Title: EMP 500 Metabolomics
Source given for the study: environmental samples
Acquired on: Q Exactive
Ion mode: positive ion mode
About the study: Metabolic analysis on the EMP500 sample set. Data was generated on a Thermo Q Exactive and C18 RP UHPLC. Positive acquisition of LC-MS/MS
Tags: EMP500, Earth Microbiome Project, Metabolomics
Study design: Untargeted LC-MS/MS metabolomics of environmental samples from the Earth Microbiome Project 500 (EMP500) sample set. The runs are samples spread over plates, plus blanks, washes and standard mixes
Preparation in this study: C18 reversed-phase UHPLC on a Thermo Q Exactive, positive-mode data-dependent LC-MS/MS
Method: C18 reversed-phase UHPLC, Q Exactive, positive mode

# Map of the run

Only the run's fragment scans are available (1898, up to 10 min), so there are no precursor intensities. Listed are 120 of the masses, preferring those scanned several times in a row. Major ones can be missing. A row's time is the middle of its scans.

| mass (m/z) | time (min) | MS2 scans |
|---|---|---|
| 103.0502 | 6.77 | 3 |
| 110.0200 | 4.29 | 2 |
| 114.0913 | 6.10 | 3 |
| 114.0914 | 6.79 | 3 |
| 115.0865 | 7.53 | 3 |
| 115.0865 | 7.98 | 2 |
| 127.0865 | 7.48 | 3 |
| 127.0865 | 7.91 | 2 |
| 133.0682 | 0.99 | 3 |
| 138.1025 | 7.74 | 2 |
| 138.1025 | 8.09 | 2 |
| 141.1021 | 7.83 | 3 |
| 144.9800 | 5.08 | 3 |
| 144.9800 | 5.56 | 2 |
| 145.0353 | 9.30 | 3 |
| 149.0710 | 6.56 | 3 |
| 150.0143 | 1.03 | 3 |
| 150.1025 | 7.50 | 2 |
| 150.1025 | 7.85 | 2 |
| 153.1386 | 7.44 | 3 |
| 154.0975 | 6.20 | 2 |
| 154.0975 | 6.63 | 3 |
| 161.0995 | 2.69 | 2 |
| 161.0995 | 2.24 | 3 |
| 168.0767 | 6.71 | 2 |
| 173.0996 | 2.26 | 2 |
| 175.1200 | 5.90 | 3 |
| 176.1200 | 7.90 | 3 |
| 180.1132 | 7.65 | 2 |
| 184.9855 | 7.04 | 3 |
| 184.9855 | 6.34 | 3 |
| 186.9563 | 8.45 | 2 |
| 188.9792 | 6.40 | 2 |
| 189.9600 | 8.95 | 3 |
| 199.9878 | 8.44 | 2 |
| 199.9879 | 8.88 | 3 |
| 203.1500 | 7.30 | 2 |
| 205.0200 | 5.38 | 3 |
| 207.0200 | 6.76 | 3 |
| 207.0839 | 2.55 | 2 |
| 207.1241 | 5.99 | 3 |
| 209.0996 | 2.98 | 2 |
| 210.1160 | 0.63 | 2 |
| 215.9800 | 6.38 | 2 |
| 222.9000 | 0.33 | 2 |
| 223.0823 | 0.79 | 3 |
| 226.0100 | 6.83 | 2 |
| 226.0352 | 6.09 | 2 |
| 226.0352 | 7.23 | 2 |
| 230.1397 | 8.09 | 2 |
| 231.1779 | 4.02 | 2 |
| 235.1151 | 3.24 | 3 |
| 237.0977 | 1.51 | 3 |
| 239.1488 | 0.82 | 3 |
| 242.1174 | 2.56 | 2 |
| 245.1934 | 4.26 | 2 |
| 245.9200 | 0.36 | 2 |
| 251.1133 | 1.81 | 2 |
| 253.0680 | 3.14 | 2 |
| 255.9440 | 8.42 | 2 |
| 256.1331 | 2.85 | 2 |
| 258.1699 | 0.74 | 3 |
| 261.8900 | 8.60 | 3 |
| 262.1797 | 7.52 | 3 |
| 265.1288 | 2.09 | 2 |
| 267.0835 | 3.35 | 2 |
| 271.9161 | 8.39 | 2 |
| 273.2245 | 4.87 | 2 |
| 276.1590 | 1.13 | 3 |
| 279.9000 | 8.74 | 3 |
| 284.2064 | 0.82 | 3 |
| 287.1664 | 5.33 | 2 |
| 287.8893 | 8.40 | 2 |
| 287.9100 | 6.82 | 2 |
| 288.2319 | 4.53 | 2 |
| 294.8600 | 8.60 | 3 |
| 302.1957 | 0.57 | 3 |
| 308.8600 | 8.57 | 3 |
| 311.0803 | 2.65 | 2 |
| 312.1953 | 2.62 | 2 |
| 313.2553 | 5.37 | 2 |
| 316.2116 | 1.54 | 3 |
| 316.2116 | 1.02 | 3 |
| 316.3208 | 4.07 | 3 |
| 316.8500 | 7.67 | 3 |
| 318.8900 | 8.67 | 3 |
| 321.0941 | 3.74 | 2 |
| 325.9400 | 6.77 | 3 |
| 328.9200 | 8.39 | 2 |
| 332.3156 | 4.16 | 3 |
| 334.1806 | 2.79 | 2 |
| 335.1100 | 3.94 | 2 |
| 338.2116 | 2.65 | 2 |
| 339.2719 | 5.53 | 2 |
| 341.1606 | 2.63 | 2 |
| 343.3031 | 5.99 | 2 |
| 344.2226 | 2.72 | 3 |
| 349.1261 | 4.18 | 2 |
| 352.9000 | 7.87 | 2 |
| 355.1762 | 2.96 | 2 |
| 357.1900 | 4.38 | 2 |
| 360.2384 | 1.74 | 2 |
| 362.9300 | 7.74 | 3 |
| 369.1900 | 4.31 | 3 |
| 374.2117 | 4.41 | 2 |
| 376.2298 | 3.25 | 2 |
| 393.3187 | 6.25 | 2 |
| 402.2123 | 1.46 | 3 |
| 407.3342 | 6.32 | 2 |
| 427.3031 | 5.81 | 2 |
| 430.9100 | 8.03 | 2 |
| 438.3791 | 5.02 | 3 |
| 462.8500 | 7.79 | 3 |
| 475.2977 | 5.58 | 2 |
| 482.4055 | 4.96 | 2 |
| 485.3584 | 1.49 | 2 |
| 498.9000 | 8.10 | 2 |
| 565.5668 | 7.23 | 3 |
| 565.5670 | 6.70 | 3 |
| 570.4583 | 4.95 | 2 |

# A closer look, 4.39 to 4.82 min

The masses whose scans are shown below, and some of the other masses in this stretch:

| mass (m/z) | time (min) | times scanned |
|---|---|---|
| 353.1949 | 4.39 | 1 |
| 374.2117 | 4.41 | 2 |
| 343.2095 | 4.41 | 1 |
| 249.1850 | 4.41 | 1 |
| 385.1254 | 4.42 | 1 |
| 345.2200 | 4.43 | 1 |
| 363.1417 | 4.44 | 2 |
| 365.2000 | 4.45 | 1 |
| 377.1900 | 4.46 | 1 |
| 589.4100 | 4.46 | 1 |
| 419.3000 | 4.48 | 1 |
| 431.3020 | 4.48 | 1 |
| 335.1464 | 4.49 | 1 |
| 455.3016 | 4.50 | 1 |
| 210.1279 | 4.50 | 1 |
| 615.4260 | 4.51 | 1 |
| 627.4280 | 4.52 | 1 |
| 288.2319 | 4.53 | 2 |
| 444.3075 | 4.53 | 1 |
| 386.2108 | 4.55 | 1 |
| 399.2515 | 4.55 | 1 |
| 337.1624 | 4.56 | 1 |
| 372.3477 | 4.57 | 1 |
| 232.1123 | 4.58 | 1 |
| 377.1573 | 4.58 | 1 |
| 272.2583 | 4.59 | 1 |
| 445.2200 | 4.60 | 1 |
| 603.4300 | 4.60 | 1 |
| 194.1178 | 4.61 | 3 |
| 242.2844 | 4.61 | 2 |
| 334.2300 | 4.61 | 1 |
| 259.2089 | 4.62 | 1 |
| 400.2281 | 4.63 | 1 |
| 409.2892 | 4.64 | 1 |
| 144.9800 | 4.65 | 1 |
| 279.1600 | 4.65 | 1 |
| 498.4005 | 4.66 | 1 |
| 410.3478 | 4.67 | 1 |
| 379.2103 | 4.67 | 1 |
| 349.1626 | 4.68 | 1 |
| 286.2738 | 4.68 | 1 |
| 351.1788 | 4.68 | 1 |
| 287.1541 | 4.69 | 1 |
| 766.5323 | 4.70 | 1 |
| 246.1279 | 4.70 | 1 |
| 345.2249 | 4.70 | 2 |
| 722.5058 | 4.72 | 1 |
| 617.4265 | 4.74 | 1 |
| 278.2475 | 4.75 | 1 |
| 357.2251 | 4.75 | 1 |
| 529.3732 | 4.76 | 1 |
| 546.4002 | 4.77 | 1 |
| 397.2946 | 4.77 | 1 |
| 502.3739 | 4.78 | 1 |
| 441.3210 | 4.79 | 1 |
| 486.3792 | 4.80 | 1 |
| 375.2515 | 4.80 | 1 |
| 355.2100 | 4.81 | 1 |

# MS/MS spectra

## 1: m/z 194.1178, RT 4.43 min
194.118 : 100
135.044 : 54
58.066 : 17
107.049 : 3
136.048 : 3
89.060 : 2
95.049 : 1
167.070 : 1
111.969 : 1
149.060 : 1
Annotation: C11H16NO2+; most likely C11H16NO2 as [M]+. No structure assigned. Confidence 0.88.
Chance of each structure for C11H16NO2 [M]+:
(4-carboxyphenyl)methyl-trimethylazanium, C[N+](C)(C)Cc1ccc(C(=O)O)cc1, p=0.57
(3-carboxyphenyl)methyl-trimethylazanium, C[N+](C)(C)Cc1cccc(C(=O)O)c1, p=0.06
none of these, p=0.37
Peaks:
58.066 C3H8N+
107.049 C7H7O+
135.044 C8H7O2+
194.118 C11H16NO2+ precursor

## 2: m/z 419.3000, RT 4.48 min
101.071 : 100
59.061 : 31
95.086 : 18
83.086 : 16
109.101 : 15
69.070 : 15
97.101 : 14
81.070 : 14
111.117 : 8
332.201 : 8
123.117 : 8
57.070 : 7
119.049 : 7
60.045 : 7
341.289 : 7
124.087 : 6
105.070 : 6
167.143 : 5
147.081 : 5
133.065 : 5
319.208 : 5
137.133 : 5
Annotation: Fragments with one fitting formula: 167.143 C11H19O+, 137.133 C10H17+, 124.087 C6H10N3+, 123.117 C9H15+, 111.117 C8H15+, 109.101 C8H13+, 105.070 C8H9+, 101.071 C4H9N2O+, 97.101 C7H13+, 95.086 C7H11+, 83.086 C6H11+, 81.070 C6H9+, 69.070 C5H9+, 60.045 C2H6NO+, 59.061 C2H7N2+, 57.070 C4H9+. No confident formula. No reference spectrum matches.

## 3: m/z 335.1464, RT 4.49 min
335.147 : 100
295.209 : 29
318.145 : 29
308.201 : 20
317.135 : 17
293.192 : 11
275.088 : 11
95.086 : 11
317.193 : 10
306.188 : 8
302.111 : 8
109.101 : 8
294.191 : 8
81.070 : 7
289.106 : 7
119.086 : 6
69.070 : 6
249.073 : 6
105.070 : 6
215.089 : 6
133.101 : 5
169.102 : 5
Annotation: Best ion formula, uncertain: C16H24NaO6+.

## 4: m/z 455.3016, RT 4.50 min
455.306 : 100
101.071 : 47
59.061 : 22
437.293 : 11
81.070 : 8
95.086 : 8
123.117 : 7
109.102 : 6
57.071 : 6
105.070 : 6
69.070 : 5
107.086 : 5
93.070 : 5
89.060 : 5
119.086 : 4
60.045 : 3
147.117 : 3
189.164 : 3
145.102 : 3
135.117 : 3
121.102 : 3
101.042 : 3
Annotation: Candidate ion formulas, none certain: C26H39N4O3+, score 0.70. If right, neutral C26H38N4O3, [M+H]+. If C26H39N4O3+: assigned product ions: 437.293 C26H37N4O2+, 189.164 C14H21+, 147.117 C11H15+, 145.102 C11H13+, 135.117 C10H15+, 123.117 C9H15+, 121.102 C9H13+, 119.086 C9H11+, 109.102 C8H13+, 107.086 C8H11+, 105.070 C8H9+, 101.071 C4H9N2O+, 95.086 C7H11+, 93.070 C7H9+, 81.070 C6H9+, 69.070 C5H9+, 60.045 C2H6NO+, 59.061 C2H7N2+, 57.071 C4H9+. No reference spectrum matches.

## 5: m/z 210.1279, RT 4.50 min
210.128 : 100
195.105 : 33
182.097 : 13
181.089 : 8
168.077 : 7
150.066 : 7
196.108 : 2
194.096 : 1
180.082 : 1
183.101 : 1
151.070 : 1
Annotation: C15H16N+; most likely C15H15N as [M+H]+. No structure assigned. Confidence 0.99. Class: Indoles and derivatives.
Peaks:
181.089 C13H11N+•
182.097 C13H12N+
194.096 C14H12N+
195.105 C14H13N+•
210.128 C15H16N+ precursor

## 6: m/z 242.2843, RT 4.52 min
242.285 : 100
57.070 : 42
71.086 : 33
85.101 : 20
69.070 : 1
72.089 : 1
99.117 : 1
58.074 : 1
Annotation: Ion formula C16H36N+; adduct and structure open. Confidence 1.00.
Peaks:
57.070 C4H9+
71.086 C5H11+
85.101 C6H13+
242.285 C16H36N+ precursor

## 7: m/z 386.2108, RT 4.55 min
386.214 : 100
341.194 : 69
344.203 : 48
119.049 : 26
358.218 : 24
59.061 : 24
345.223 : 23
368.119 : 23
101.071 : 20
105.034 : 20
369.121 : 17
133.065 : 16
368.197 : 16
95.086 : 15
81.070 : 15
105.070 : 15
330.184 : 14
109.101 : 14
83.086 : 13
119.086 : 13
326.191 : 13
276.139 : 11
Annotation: Fragments with one fitting formula: 119.086 C9H11+, 109.101 C8H13+, 105.070 C8H9+, 101.071 C4H9N2O+, 95.086 C7H11+, 83.086 C6H11+, 81.070 C6H9+, 59.061 C2H7N2+. No confident formula. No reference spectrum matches.

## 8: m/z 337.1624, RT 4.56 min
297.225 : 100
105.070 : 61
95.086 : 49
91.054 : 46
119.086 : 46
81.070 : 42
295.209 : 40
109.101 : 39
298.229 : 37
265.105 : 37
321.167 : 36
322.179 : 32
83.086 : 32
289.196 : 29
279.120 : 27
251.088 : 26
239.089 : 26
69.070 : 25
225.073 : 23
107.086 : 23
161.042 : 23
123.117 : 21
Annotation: Best ion formula, uncertain: C16H26NaO6+. Confidence 0.57.
Peaks:
69.070 C5H9+
81.070 C6H9+
83.086 C6H11+
91.054 C7H7+
95.086 C7H11+
105.070 C8H9+
107.086 C8H11+
109.101 C8H13+
119.086 C9H11+
123.117 C9H15+
161.042 C4H10NaO5+
225.073 C9H14NaO5+
239.089 C10H16NaO5+
251.088 C11H16NaO5+
265.105 C12H18NaO5+
279.120 C13H20NaO5+

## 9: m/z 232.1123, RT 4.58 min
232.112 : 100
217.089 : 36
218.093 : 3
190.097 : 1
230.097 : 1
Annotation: C17H14N+; most likely C17H13N as [M+H]+. No structure assigned. Confidence 0.93.
Peaks:
217.089 C16H11N+•
232.112 C17H14N+ precursor

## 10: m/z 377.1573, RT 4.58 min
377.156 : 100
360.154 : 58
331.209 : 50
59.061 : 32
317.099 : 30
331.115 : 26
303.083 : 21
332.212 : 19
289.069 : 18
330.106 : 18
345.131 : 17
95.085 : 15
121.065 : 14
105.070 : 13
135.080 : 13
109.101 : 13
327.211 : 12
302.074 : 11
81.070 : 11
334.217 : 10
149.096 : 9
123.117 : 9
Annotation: Best ion formula, uncertain: C18H26NaO7+. Confidence 0.59.
Peaks:
81.070 C6H9+
95.085 C7H11+
105.070 C8H9+
109.101 C8H13+
121.065 C8H9O+
123.117 C9H15+
135.080 C9H11O+
149.096 C10H13O+
289.069 C13H14NaO6+
303.083 C14H16NaO6+
317.099 C15H18NaO6+
331.115 C16H20NaO6+
345.131 C17H22NaO6+
360.154 C18H25NaO6+•
377.156 C18H26NaO7+ precursor

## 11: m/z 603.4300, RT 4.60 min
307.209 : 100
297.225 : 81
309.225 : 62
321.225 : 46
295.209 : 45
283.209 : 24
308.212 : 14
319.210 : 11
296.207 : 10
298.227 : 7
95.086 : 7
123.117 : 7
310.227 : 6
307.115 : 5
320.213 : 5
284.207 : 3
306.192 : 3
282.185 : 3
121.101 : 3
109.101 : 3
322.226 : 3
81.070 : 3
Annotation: Fragments with one fitting formula: 123.117 C9H15+, 95.086 C7H11+. No confident formula. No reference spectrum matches.

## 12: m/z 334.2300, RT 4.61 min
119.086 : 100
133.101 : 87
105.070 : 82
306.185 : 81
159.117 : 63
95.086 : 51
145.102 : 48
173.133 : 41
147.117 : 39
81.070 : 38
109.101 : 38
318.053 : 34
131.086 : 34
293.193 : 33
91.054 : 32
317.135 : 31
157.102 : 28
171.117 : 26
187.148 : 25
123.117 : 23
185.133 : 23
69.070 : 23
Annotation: Fragments with one fitting formula: 173.133 C13H17+, 171.117 C13H15+, 159.117 C12H15+, 157.102 C12H13+, 147.117 C11H15+, 145.102 C11H13+, 133.101 C10H13+, 131.086 C10H11+, 123.117 C9H15+, 119.086 C9H11+, 109.101 C8H13+, 105.070 C8H9+, 95.086 C7H11+, 91.054 C7H7+, 81.070 C6H9+, 69.070 C5H9+. Commonly read as 91.054 (benzyl or tropylium), though other structures fit. Candidate ion formulas, none certain: C21H33ClN+, score 0.12. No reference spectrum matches.

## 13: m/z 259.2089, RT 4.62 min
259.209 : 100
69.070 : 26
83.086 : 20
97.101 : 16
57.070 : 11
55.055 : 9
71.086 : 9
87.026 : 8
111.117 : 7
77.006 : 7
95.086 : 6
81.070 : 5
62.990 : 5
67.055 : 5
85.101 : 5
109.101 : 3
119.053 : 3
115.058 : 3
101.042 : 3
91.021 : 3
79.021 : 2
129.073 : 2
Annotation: Best ion formula, uncertain: C15H31OS+. Confidence 0.59.
Chance of each structure for C15H30OS [M+H]+:
1-sulfinylpentadecane, CCCCCCCCCCCCCCC=S=O, p=0.10
none of these, p=0.90
Peaks:
55.055 C4H7+
57.070 C4H9+
62.990 CH3OS+
67.055 C5H7+
69.070 C5H9+
71.086 C5H11+
77.006 C2H5OS+
79.021 C2H7OS+
81.070 C6H9+
83.086 C6H11+
85.101 C6H13+
87.026 C4H7S+
91.021 C3H7OS+
95.086 C7H11+
97.101 C7H13+
101.042 C5H9S+
109.101 C8H13+
111.117 C8H15+
115.058 C6H11S+
119.053 C5H11OS+
129.073 C7H13S+
259.209 C15H31OS+ precursor

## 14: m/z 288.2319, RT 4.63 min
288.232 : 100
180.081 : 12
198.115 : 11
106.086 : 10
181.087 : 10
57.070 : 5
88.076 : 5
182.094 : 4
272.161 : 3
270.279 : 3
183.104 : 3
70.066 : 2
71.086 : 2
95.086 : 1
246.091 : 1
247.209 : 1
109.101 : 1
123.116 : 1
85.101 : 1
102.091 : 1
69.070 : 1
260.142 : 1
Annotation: Fragments with one fitting formula: 123.116 C9H15+, 109.101 C8H13+, 95.086 C7H11+, 88.076 C4H10NO+, 85.101 C6H13+, 71.086 C5H11+, 70.066 C4H8N+, 69.070 C5H9+, 57.070 C4H9+. Commonly read as 70.066 (proline immonium), though other structures fit. No confident formula. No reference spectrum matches.

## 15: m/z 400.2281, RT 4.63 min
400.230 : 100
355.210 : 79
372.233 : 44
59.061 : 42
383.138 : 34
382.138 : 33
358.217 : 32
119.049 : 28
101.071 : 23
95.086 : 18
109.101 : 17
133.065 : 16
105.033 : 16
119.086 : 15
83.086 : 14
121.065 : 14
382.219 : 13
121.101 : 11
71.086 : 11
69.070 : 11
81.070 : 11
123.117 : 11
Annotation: Losses from the precursor: CO to 372.233, C2H2O to 358.217. Fragments with one fitting formula: 123.117 C9H15+, 121.101 C9H13+, 121.065 C8H9O+, 119.086 C9H11+, 109.101 C8H13+, 101.071 C4H9N2O+, 95.086 C7H11+, 83.086 C6H11+, 81.070 C6H9+, 71.086 C5H11+, 69.070 C5H9+, 59.061 C2H7N2+. No confident formula. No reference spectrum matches.

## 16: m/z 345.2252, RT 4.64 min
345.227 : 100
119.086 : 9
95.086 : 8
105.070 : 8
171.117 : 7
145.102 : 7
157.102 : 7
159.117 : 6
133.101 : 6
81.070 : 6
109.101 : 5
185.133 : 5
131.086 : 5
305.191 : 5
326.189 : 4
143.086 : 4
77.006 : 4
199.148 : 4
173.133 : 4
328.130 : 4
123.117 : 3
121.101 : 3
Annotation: Candidate ion formulas, none certain: C22H33OS+, score 0.65. If C22H33OS+: assigned product ions: 199.148 C15H19+, 185.133 C14H17+, 173.133 C13H17+, 171.117 C13H15+, 159.117 C12H15+, 157.102 C12H13+, 145.102 C11H13+, 143.086 C11H11+, 133.101 C10H13+, 131.086 C10H11+, 123.117 C9H15+, 121.101 C9H13+, 119.086 C9H11+, 109.101 C8H13+, 105.070 C8H9+, 95.086 C7H11+, 81.070 C6H9+, 77.006 C2H5OS+. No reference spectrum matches.

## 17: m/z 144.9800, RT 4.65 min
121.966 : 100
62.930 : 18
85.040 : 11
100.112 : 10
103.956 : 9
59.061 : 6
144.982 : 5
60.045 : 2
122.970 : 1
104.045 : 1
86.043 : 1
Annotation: No confident formula. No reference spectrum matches.

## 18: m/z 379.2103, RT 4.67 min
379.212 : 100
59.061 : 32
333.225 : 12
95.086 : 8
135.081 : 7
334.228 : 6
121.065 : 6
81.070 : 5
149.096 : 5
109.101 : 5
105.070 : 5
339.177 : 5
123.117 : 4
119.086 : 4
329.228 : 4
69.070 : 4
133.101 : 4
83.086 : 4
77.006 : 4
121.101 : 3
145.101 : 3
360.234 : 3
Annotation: Fragments with one fitting formula: 149.096 C10H13O+, 145.101 C11H13+, 135.081 C9H11O+, 133.101 C10H13+, 123.117 C9H15+, 121.101 C9H13+, 121.065 C8H9O+, 119.086 C9H11+, 109.101 C8H13+, 105.070 C8H9+, 95.086 C7H11+, 83.086 C6H11+, 81.070 C6H9+, 69.070 C5H9+, 59.061 C2H7N2+. No confident formula. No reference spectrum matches.

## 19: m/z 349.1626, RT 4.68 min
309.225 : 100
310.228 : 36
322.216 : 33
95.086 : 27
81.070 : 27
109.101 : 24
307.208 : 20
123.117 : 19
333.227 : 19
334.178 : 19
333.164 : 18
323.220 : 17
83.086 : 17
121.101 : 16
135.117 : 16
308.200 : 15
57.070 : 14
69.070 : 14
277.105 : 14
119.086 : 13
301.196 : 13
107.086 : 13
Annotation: Fragments with one fitting formula: 135.117 C10H15+, 123.117 C9H15+, 121.101 C9H13+, 119.086 C9H11+, 109.101 C8H13+, 107.086 C8H11+, 95.086 C7H11+, 83.086 C6H11+, 81.070 C6H9+, 69.070 C5H9+, 57.070 C4H9+. No confident formula. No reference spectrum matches.

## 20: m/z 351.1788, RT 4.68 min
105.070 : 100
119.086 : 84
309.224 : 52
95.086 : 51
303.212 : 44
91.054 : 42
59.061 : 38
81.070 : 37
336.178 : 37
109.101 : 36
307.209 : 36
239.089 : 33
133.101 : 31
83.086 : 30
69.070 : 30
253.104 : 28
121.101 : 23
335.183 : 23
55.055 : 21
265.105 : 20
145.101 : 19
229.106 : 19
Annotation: Fragments with one fitting formula: 145.101 C11H13+, 133.101 C10H13+, 121.101 C9H13+, 119.086 C9H11+, 109.101 C8H13+, 105.070 C8H9+, 95.086 C7H11+, 91.054 C7H7+, 83.086 C6H11+, 81.070 C6H9+, 69.070 C5H9+, 59.061 C2H7N2+, 55.055 C4H7+. Commonly read as 91.054 (benzyl or tropylium), though other structures fit. No confident formula. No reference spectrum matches.

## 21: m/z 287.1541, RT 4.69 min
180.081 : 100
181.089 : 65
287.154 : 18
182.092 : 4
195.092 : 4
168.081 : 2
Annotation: C20H19N2+; most likely C20H18N2 as [M+H]+. No structure assigned. Confidence 0.72.
Peaks:
180.081 C13H10N+
181.089 C13H11N+•
287.154 C20H19N2+ precursor

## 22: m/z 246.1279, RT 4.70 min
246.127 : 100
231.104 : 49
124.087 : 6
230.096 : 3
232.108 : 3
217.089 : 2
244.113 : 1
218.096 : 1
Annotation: C18H16N+; most likely C18H15N as [M+H]+. No structure assigned. Confidence 0.95.
Chance of each structure for C18H15N [M+H]+:
6,11-dimethyl-5H-benzo[b]carbazole, Cc1c2ccccc2c(C)c2c1[nH]c1ccccc12, p=0.12
5,6-dimethylbenzo[b]carbazole, Cc1c2ccccc2cc2c3ccccc3n(C)c12, p=0.04
5-ethyl-11H-benzo[a]carbazole, CCc1cc2c3ccccc3[nH]c2c2ccccc12, p=0.04
none of these, p=0.80
Peaks:
230.096 C17H12N+
231.104 C17H13N+•
246.127 C18H16N+ precursor

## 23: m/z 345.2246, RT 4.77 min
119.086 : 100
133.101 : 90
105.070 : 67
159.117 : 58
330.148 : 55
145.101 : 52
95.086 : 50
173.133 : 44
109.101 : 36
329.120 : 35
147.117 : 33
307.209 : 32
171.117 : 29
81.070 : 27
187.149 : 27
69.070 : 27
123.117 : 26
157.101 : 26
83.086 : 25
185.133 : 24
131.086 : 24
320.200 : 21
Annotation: Candidate ion formulas, none certain: C22H33OS+, score 0.79. If C22H33OS+: fragments: 307.209 C19H31OS+, 187.149 C14H19+, 185.133 C14H17+, 173.133 C13H17+, 171.117 C13H15+, 159.117 C12H15+, 157.101 C12H13+, 147.117 C11H15+, 145.101 C11H13+, 133.101 C10H13+, 131.086 C10H11+, 123.117 C9H15+, 119.086 C9H11+, 109.101 C8H13+, 105.070 C8H9+, 95.086 C7H11+, 83.086 C6H11+, 81.070 C6H9+, 69.070 C5H9+. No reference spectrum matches.

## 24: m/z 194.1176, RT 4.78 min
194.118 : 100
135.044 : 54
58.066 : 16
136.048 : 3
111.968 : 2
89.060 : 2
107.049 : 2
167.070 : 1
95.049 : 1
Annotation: C11H16NO2+; most likely C11H16NO2 as [M]+. No structure assigned. Confidence 0.88.
Chance of each structure for C11H16NO2 [M]+:
(4-carboxyphenyl)methyl-trimethylazanium, C[N+](C)(C)Cc1ccc(C(=O)O)cc1, p=0.57
(3-carboxyphenyl)methyl-trimethylazanium, C[N+](C)(C)Cc1cccc(C(=O)O)c1, p=0.06
none of these, p=0.37
Peaks:
58.066 C3H8N+
135.044 C8H7O2+
194.118 C11H16NO2+ precursor

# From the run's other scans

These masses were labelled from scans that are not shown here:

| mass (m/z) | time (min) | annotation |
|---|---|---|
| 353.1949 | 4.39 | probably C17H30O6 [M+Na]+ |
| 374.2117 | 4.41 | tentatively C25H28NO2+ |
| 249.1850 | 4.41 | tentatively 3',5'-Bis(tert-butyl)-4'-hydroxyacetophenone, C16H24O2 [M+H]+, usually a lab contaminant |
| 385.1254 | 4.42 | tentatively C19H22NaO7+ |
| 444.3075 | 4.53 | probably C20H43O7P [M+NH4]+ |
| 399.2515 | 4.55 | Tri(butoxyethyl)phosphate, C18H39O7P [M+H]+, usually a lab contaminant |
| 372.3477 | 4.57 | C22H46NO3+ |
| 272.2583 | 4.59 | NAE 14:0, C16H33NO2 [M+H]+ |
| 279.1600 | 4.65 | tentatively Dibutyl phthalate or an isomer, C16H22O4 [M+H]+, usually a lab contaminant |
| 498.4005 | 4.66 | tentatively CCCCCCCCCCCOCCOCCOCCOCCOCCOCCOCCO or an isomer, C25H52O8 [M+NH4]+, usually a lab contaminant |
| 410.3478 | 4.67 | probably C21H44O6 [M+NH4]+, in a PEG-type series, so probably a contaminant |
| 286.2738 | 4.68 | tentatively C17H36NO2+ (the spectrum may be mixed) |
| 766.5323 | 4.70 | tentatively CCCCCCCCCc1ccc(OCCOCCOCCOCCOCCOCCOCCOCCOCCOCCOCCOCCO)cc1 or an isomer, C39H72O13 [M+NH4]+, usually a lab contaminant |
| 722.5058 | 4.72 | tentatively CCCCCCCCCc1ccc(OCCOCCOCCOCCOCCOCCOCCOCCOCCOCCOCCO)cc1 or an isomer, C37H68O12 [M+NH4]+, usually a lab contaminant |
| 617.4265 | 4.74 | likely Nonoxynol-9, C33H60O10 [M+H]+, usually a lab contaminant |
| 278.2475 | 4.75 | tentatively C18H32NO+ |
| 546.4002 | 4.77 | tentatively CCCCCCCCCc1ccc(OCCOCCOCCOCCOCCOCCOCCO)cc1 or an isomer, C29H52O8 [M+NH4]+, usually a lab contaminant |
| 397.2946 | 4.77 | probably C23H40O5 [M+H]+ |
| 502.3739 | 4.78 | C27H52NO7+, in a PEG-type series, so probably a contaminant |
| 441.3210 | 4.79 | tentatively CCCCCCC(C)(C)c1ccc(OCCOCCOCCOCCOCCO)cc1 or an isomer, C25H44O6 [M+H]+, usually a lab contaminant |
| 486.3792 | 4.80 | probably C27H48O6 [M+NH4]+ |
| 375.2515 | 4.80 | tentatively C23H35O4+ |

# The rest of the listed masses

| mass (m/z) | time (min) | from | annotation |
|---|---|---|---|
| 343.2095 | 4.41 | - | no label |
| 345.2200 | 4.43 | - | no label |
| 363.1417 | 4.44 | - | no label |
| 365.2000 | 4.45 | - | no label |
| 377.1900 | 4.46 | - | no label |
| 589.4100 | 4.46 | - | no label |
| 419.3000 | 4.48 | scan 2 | no label |
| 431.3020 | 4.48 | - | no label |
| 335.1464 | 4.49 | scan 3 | tentatively C16H24NaO6+ |
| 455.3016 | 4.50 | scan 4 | no label |
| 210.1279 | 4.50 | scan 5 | probably C15H15N [M+H]+ |
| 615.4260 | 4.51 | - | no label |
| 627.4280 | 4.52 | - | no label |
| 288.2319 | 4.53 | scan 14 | no label |
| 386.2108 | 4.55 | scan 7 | no label |
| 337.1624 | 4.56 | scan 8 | tentatively C16H26NaO6+ |
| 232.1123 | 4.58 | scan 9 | probably C17H13N [M+H]+ |
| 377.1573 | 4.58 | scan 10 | tentatively C18H26NaO7+ |
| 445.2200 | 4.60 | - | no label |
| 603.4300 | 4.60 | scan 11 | no label |
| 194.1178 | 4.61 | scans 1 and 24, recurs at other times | probably C11H16NO2 [M]+ (perhaps background, or a peak's tail) |
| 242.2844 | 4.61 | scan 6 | C16H36N+ |
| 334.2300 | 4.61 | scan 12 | no label |
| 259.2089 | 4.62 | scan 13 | tentatively C15H31OS+ |
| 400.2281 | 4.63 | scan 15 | no label |
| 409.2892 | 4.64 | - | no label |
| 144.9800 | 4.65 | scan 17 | no label |
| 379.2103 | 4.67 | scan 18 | no label |
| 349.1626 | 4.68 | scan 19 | no label |
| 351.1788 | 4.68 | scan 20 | no label |
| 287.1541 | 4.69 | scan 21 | probably C20H18N2 [M+H]+ |
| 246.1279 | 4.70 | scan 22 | probably C18H15N [M+H]+ |
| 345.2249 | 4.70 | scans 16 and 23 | no label |
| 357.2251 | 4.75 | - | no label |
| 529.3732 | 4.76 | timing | probably [M+H]+ of the molecule that gives 546.4002 (tentatively CCCCCCCCCc1ccc(OCCOCCOCCOCCOCCOCCOCCO)cc1 or an isomer), usually a lab contaminant |
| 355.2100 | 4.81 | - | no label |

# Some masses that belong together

- At 4.77 min, 2 masses probably come from one molecule, tentatively CCCCCCCCCc1ccc(OCCOCCOCCOCCOCCOCCOCCO)cc1 or an isomer (C29H52O8), usually a lab contaminant: 546.4002 [M+NH4]+ and 529.3732 [M+H]+.